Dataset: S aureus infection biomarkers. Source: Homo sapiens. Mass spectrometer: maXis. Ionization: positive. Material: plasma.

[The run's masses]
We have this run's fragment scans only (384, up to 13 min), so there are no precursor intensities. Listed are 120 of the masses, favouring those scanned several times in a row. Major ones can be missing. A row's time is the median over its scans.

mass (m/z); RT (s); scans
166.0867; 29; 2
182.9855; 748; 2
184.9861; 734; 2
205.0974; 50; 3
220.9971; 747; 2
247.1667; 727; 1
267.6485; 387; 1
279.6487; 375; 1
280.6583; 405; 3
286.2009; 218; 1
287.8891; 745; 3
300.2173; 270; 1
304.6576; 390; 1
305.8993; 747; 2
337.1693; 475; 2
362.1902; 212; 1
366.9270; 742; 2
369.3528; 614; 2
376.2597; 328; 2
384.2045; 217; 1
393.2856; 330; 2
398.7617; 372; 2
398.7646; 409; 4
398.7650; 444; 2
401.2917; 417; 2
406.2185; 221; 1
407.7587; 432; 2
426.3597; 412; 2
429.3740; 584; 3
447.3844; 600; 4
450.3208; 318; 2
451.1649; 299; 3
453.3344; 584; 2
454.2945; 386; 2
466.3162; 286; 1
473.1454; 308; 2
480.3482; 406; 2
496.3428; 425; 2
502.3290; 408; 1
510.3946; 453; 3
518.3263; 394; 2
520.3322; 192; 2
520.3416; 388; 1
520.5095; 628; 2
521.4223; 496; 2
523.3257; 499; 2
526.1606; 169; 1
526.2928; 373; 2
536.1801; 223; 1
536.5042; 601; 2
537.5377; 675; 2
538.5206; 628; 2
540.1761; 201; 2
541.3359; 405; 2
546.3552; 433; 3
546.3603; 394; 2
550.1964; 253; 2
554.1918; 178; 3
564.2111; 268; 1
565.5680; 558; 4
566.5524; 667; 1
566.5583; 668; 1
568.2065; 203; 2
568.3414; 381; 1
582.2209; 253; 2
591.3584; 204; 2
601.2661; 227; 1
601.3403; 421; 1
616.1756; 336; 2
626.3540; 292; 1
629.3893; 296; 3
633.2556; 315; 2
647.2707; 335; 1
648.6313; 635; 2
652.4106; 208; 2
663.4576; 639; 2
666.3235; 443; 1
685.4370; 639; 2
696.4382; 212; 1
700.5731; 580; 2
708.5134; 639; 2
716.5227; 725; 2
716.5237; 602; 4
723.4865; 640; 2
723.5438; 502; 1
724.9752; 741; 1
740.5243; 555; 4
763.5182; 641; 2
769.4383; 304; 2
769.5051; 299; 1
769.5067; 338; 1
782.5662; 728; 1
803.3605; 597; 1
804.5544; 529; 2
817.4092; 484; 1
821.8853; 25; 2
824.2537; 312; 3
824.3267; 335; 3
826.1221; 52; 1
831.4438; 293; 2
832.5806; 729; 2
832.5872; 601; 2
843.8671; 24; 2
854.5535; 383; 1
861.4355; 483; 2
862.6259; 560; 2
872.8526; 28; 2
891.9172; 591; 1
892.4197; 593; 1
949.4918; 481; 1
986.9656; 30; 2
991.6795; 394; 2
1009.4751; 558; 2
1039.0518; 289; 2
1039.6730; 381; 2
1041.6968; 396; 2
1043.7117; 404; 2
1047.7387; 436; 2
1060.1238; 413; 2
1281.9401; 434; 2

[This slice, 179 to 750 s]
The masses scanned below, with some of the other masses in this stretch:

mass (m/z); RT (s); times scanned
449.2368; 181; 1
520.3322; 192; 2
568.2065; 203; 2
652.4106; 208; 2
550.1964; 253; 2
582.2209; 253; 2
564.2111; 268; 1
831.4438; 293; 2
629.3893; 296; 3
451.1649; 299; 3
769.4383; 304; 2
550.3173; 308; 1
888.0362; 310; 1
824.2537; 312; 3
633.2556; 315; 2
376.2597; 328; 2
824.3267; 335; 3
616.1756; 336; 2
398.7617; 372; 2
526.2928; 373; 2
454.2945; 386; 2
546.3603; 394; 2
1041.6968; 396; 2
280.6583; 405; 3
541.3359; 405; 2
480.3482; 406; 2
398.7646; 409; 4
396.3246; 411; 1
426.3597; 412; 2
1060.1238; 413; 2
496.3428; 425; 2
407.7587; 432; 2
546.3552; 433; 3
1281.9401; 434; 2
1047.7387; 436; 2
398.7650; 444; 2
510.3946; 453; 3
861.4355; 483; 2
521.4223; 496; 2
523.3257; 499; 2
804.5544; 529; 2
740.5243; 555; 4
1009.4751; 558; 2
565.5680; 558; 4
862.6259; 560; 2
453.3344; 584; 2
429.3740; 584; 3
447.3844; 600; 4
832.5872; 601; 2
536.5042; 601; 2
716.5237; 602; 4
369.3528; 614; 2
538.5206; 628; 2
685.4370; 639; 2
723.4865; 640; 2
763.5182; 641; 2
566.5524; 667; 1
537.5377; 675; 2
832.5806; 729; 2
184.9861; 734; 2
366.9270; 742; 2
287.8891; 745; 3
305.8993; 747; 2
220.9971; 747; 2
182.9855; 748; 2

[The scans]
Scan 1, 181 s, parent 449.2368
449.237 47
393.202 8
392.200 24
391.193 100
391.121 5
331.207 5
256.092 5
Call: Formula candidates: C28H34ClN2O+ 0.19.

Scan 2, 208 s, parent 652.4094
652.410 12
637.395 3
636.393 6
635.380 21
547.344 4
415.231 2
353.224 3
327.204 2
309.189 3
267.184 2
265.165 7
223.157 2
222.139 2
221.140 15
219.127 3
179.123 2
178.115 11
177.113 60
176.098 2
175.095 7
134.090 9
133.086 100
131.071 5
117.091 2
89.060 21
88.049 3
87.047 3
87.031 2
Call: [M+NH4]+ of C28H58O15, probably HO-PEG14-OH, OCCOCCOCCOCCOCCOCCOCCOCCOCCOCCOCCOCCOCCOCCO. Estimated probability 0.86.
Fragment ions: 89.060 = C4H9O2+ from *CCOCCO | 131.071 = C6H11O3+ | 133.086 = C6H13O3+ from *CCOCCOCCO | 175.095 = C8H15O4+ | 177.113 = C8H17O4+ from *CCOCCOCCOCCO | 221.140 = C10H21O5+ from *CCOCCOCCOCCOCCO | 265.165 = C12H25O6+ from *CCOCCOCCOCCOCCOCCO | 635.380 = C28H59O15+ loss of NH3 | 652.410 = precursor
Structure candidates for C28H58O15 [M+NH4]+, most likely first: HO-PEG14-OH, OCCOCCOCCOCCOCCOCCOCCOCCOCCOCCOCCOCCOCCOCCO: 86% | none of these: 14%

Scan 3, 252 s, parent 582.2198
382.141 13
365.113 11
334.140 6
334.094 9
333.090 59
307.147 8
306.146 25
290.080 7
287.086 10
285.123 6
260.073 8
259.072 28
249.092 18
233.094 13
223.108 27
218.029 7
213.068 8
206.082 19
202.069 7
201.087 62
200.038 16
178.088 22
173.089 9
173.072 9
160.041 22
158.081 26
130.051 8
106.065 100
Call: Best ion formula, uncertain: C25H36N5O9S+. Estimated probability 0.69.
Fragment ions: 106.065 = C7H8N+ | 130.051 = C5H8NO3+ | 158.081 = C7H12NO3+ | 160.041 = C9H6NO2+ | 173.072 = C10H9N2O+ | 178.088 = C10H12NO2+ | 200.038 = C8H10NO3S+ | 201.087 = C8H13N2O4+ | 206.082 = C11H12NO3+ | 223.108 = C11H15N2O3+

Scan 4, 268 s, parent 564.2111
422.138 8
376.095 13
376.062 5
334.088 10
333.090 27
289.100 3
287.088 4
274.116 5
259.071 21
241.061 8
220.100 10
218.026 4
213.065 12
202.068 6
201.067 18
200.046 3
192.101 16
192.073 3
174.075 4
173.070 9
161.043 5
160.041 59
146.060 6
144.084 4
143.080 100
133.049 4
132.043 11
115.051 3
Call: Likely formula C25H33N5O8S ([M+H]+, ion C25H34N5O8S+). Estimated probability 0.89.
Fragment ions: 146.060 = C9H8NO+ | 160.041 = C9H6NO2+ | 334.088 = C15H16N3O4S+ | 376.062 = C16H14N3O6S+
Structure candidates for C25H33N5O8S [M+H]+, most likely first: CCOC(=O)C(NC(=O)C(NC(=O)N1CCN(CC)C(=O)C1=O)c1ccccc1)C1NC(C(=O)O)C(C)(C)S1 (in silico): 22% | none of these: 78%

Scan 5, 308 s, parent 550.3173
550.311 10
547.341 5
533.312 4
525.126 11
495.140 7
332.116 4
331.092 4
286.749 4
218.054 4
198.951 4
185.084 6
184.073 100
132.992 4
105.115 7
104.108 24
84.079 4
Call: Tentatively the lipid LPC 18:3;O2 (C26H48NO9P, [M+H]+). Estimated probability 0.55.
Fragment ions: 104.108 = C5H14NO+ | 184.073 = C5H15NO4P+ | 550.311 = precursor

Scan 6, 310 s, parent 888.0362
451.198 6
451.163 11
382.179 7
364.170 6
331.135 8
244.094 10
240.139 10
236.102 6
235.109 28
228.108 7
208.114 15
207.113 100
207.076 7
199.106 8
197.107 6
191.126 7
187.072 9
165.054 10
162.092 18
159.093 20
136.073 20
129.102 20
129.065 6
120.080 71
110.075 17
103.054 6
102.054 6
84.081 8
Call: Fragments with one fitting formula: 102.054 C4H8NO2+, 84.081 C5H10N+.

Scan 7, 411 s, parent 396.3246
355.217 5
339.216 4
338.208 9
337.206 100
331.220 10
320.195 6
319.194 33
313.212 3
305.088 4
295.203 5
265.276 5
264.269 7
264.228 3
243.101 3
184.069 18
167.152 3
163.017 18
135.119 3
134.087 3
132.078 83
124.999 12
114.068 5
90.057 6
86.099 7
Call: Ion formula C22H42N3O3+; adduct and structure open. A better scan would help confirm this. Much of the strong signal is not assigned to this ion.

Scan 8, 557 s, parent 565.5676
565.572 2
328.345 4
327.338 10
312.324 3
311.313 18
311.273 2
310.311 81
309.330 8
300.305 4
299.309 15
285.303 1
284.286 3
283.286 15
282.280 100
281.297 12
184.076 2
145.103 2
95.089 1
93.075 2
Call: Likely N-[2-(hexadecanoylamino)ethyl]octadecanamide, CCCCCCCCCCCCCCCCCC(=O)NCCNC(=O)CCCCCCCCCCCCCCC or a close isomer (C36H72N2O2, [M+H]+). Estimated probability 0.73. Likely class: Fatty Acyls.
Fragment ions: 281.297 = C18H37N2+ | 282.280 = C18H36NO+ | 299.309 = C18H39N2O+ | 309.330 = C20H41N2+ | 310.311 = C20H40NO+ | 327.338 = C20H43N2O+ | 565.572 = precursor

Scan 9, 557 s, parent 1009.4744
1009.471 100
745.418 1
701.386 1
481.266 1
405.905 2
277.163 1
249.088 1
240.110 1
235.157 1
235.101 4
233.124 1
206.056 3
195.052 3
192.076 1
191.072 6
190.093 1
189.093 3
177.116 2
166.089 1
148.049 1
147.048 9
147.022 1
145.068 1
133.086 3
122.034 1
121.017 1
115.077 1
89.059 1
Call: Fragments with one fitting formula: 115.077 C6H11O2+, 89.059 C4H9O2+.

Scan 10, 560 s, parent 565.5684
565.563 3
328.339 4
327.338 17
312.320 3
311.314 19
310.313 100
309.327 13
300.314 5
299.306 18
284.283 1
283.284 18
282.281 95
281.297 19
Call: Likely N-[2-(hexadecanoylamino)ethyl]octadecanamide, CCCCCCCCCCCCCCCCCC(=O)NCCNC(=O)CCCCCCCCCCCCCCC or a close isomer (C36H72N2O2, [M+H]+). Estimated probability 0.73. Likely class: Fatty Acyls.
Fragment ions: 281.297 = C18H37N2+ | 282.281 = C18H36NO+ | 299.306 = C18H39N2O+ | 309.327 = C20H41N2+ | 310.313 = C20H40NO+ | 327.338 = C20H43N2O+ | 565.563 = precursor

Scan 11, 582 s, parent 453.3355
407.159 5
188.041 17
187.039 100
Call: Best ion formula, uncertain: C28H46NaO3+. This ion alone may not settle the call.

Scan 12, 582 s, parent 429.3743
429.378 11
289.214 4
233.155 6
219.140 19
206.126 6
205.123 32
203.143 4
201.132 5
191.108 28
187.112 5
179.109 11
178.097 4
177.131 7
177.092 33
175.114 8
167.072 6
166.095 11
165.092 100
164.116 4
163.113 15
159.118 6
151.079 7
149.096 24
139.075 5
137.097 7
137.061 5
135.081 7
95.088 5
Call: Best ion formula, uncertain: C29H49O2+. Estimated probability 0.58.
Fragment ions: 135.081 = C9H11O+ | 137.061 = C8H9O2+ | 137.097 = C9H13O+ | 139.075 = C8H11O2+ | 149.096 = C10H13O+ | 159.118 = C12H15+ | 163.113 = C11H15O+ | 165.092 = C10H13O2+ | 175.114 = C12H15O+ | 177.092 = C11H13O2+ | 179.109 = C11H15O2+ | 187.112 = C13H15O+ | 191.108 = C12H15O2+ | 203.143 = C14H19O+ | 205.123 = C13H17O2+ | 219.140 = C14H19O2+ | 233.155 = C15H21O2+ | 289.214 = C19H29O2+ | 429.378 = precursor

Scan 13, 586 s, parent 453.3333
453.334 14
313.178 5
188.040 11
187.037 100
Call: Best ion formula, uncertain: C28H46NaO3+. This ion alone may not settle the call. Estimated probability 0.69.
Fragment ions: 187.037 = C9H8NaO3+ | 313.178 = C18H26NaO3+ | 453.334 = precursor

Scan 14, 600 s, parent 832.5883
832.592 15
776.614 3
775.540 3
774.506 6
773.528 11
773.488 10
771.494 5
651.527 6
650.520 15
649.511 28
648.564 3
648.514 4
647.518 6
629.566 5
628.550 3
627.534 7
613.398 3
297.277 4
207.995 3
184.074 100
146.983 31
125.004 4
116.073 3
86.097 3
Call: Best ion formula, uncertain: C46H84NNaO8P+. Estimated probability 0.61. Likely class: Glycerophospholipids.
Fragment ions: 774.506 = C42H74NNaO8P+ loss of C4H10 | 832.592 = precursor

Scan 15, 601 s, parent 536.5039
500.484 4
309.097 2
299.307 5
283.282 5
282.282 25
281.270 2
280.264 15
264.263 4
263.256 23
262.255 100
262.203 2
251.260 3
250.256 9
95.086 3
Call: Tentatively the lipid Cer 34:2;O2 (C34H65NO3, [M+H]+). Estimated probability 0.54.
Fragment ions: 250.256 = C17H32N+ | 262.255 = C18H32N+ | 280.264 = C18H34NO+ | 282.282 = C18H36NO+

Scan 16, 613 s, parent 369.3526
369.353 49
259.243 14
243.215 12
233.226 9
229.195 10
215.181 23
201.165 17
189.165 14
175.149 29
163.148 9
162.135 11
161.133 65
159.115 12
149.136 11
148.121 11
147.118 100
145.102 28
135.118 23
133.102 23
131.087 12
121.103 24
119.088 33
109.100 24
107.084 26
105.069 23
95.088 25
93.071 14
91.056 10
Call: Likely formula C27H48O2 ([M+H-2H2O]+, ion C27H45+). Estimated probability 0.83.
Fragment ions: 91.056 = C7H7+ | 93.071 = C7H9+ | 105.069 = C8H9+ | 107.084 = C8H11+ | 109.100 = C8H13+ | 121.103 = C9H13+ | 131.087 = C10H11+ | 133.102 = C10H13+ | 135.118 = C10H15+ | 145.102 = C11H13+ | 147.118 = C11H15+ | 161.133 = C12H17+ | 163.148 = C12H19+ | 175.149 = C13H19+ | 189.165 = C14H21+ | 201.165 = C15H21+ | 215.181 = C16H23+ | 229.195 = C17H25+ | 233.226 = C17H29+ | 259.243 = C19H31+ | 369.353 = precursor
Structure candidates for C27H48O2 [M+H-2H2O]+, most likely first: 5-beta-cholestan-3-beta,6-beta-diol, CC(C)CCCC(C)C1CCC2C3CC(O)C4CC(O)CCC4(C)C3CCC12C: 13% | CC(C)CCCC(C)C1CCC2C3CCC4CC(O)CC(O)C4(C)C3CCC12C: 6% | 5beta-cholestane-3alpha,7alpha-diol, CC(C)CCCC(C)C1CCC2C3C(O)CC4CC(O)CCC4(C)C3CCC12C: 5% | 5alpha-Hydroxycholesterol, CC(C)CCCC(C)C1CCC2C3CCC4(O)CC(O)CCC4(C)C3CCC12C: 5% | none of these: 71%

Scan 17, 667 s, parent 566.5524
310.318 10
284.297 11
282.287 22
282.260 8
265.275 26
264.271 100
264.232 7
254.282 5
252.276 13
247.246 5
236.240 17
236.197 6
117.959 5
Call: Tentatively the lipid Cer 36:1;O2 (C36H71NO3, [M+H]+). A better scan would help confirm this. Estimated probability 0.67.
Fragment ions: 236.240 = C16H30N+ | 264.232 = C17H30NO+ | 264.271 = C18H34N+ | 284.297 = C18H38NO+

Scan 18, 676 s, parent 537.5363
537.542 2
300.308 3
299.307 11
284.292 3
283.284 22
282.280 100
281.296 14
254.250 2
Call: [M+H]+ of C34H68N2O2; a weak lead is N-[2-(hexadecanoylamino)ethyl]hexadecanamide, CCCCCCCCCCCCCCCC(=O)NCCNC(=O)CCCCCCCCCCCCCCC or something close to it. Estimated probability 0.68. Likely class: Fatty Acyls.
Fragment ions: 281.296 = C18H37N2+ | 282.280 = C18H36NO+ | 299.307 = C18H39N2O+ | 537.542 = precursor

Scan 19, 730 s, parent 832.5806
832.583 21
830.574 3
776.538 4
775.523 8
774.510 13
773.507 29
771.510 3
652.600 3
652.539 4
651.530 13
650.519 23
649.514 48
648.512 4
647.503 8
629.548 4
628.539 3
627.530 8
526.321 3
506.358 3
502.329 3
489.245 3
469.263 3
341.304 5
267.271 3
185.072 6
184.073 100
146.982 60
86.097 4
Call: Best ion formula, uncertain: C46H84NNaO8P+. Estimated probability 0.61.
Fragment ions: 86.097 = C5H12N+ | 146.982 = C2H5NaO4P+ | 341.304 = C21H41O3+ | 773.507 = C43H75NaO8P+ loss of C3H9N | 775.523 = C43H77NaO8P+ loss of C3H7N | 832.583 = precursor

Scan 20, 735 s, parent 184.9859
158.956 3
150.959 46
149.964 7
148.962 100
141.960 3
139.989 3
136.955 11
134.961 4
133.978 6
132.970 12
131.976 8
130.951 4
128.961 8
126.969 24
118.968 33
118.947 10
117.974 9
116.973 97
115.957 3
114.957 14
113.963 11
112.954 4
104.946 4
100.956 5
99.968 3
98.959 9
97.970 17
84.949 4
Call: Reads as inorganic or metal-containing ion. Estimated probability 0.80.

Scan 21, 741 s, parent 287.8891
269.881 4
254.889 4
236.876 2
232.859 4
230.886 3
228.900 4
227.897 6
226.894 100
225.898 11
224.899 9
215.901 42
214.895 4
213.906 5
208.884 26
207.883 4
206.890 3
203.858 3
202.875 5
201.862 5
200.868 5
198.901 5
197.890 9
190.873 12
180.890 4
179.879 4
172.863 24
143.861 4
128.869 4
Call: Reads as inorganic or metal-containing ion. Estimated probability 0.80.

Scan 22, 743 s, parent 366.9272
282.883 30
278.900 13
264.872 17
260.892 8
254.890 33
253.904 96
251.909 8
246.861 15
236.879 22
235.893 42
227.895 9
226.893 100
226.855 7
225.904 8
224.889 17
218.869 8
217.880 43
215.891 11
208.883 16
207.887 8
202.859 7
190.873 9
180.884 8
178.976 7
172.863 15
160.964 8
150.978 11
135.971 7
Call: Reads as inorganic or metal-containing ion. Estimated probability 0.80.

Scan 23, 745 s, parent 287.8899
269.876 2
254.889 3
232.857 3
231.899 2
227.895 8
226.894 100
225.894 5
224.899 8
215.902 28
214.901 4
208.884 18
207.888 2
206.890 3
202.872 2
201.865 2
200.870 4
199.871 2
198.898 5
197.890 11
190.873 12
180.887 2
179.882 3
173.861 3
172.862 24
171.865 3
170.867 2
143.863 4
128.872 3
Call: Reads as inorganic or metal-containing ion. Estimated probability 0.80.

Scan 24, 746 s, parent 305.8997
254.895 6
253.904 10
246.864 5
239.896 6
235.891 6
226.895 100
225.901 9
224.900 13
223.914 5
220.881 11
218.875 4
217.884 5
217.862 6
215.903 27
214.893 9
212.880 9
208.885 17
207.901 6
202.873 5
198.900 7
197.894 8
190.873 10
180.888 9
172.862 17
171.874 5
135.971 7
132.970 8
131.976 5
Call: Reads as inorganic or metal-containing ion. Estimated probability 0.80.

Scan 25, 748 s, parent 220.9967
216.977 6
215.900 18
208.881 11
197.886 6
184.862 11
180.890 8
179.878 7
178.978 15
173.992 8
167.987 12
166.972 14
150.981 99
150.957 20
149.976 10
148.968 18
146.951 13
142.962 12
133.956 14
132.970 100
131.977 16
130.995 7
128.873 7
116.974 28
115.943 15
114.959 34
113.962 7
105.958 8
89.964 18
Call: Reads as inorganic or metal-containing ion. Estimated probability 0.80.

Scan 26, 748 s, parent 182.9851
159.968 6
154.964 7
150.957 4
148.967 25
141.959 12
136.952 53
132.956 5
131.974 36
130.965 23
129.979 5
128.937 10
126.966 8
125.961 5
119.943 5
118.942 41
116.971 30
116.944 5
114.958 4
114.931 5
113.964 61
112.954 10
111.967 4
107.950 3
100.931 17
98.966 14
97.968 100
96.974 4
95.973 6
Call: Reads as inorganic or metal-containing ion. Estimated probability 0.80.

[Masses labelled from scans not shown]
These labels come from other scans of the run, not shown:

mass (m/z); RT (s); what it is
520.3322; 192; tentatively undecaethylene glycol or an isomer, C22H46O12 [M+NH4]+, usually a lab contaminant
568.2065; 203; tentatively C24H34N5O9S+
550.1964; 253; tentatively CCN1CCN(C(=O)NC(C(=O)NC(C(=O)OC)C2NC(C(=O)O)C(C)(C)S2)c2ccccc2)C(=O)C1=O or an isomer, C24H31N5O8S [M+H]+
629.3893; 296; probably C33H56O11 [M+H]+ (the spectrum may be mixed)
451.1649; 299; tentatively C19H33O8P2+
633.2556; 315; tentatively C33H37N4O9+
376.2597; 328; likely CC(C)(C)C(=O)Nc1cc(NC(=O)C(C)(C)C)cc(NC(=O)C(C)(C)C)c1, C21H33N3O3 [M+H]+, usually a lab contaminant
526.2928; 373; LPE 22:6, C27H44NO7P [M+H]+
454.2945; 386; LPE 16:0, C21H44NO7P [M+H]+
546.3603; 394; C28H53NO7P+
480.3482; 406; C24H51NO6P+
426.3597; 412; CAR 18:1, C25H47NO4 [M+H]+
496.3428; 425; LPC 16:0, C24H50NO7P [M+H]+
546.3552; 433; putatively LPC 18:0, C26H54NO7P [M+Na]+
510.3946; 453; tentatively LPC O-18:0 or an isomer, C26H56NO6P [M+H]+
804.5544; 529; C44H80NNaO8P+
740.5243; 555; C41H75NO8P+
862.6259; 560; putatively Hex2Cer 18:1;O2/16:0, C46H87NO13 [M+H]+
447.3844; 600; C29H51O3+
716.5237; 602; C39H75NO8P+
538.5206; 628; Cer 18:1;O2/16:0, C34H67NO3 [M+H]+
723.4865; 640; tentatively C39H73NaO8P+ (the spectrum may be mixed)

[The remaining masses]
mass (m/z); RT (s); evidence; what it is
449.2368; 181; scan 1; not assigned
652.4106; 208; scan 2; likely HO-PEG14-OH, C28H58O15 [M+NH4]+, usually a lab contaminant
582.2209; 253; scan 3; tentatively C25H36N5O9S+
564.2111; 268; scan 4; probably C25H33N5O8S [M+H]+
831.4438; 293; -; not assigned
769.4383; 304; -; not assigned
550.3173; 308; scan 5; tentatively LPC 18:3;O2, C26H48NO9P [M+H]+
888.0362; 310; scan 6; not assigned
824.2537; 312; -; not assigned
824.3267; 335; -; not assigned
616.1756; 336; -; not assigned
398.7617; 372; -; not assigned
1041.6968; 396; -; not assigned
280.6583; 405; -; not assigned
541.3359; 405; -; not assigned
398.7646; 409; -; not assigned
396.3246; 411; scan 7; probably C22H42N3O3+ (the spectrum may be mixed)
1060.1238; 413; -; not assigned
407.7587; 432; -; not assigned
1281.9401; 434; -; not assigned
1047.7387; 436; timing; probably [2M+H]+ of the molecule that gives 546.3552 (putatively LPC 18:0)
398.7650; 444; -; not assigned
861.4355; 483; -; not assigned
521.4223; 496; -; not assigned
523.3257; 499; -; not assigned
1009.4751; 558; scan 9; not assigned
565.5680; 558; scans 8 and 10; likely N-[2-(hexadecanoylamino)ethyl]octadecanamide or an isomer, C36H72N2O2 [M+H]+, usually a lab contaminant
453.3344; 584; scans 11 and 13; tentatively C28H46NaO3+
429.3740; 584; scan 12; tentatively C29H49O2+
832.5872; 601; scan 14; tentatively C46H84NNaO8P+
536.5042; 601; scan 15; tentatively Cer 34:2;O2, C34H65NO3 [M+H]+
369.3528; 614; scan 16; probably C27H48O2 [M+H-2H2O]+
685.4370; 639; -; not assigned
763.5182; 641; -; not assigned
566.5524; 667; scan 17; tentatively Cer 36:1;O2, C36H71NO3 [M+H]+
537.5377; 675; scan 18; tentatively N-[2-(hexadecanoylamino)ethyl]hexadecanamide or an isomer, C34H68N2O2 [M+H]+, usually a lab contaminant
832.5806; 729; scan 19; tentatively C46H84NNaO8P+
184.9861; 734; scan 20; probably an inorganic or metal-containing ion
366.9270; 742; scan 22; probably an inorganic or metal-containing ion
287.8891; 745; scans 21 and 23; probably an inorganic or metal-containing ion
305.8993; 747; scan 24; probably an inorganic or metal-containing ion
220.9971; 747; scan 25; probably an inorganic or metal-containing ion
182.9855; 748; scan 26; probably an inorganic or metal-containing ion

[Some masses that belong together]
- At 433 s, 2 masses probably come from one molecule, putatively LPC 18:0 (C26H54NO7P): 546.3552 [M+Na]+ and 1047.7387 [2M+H]+.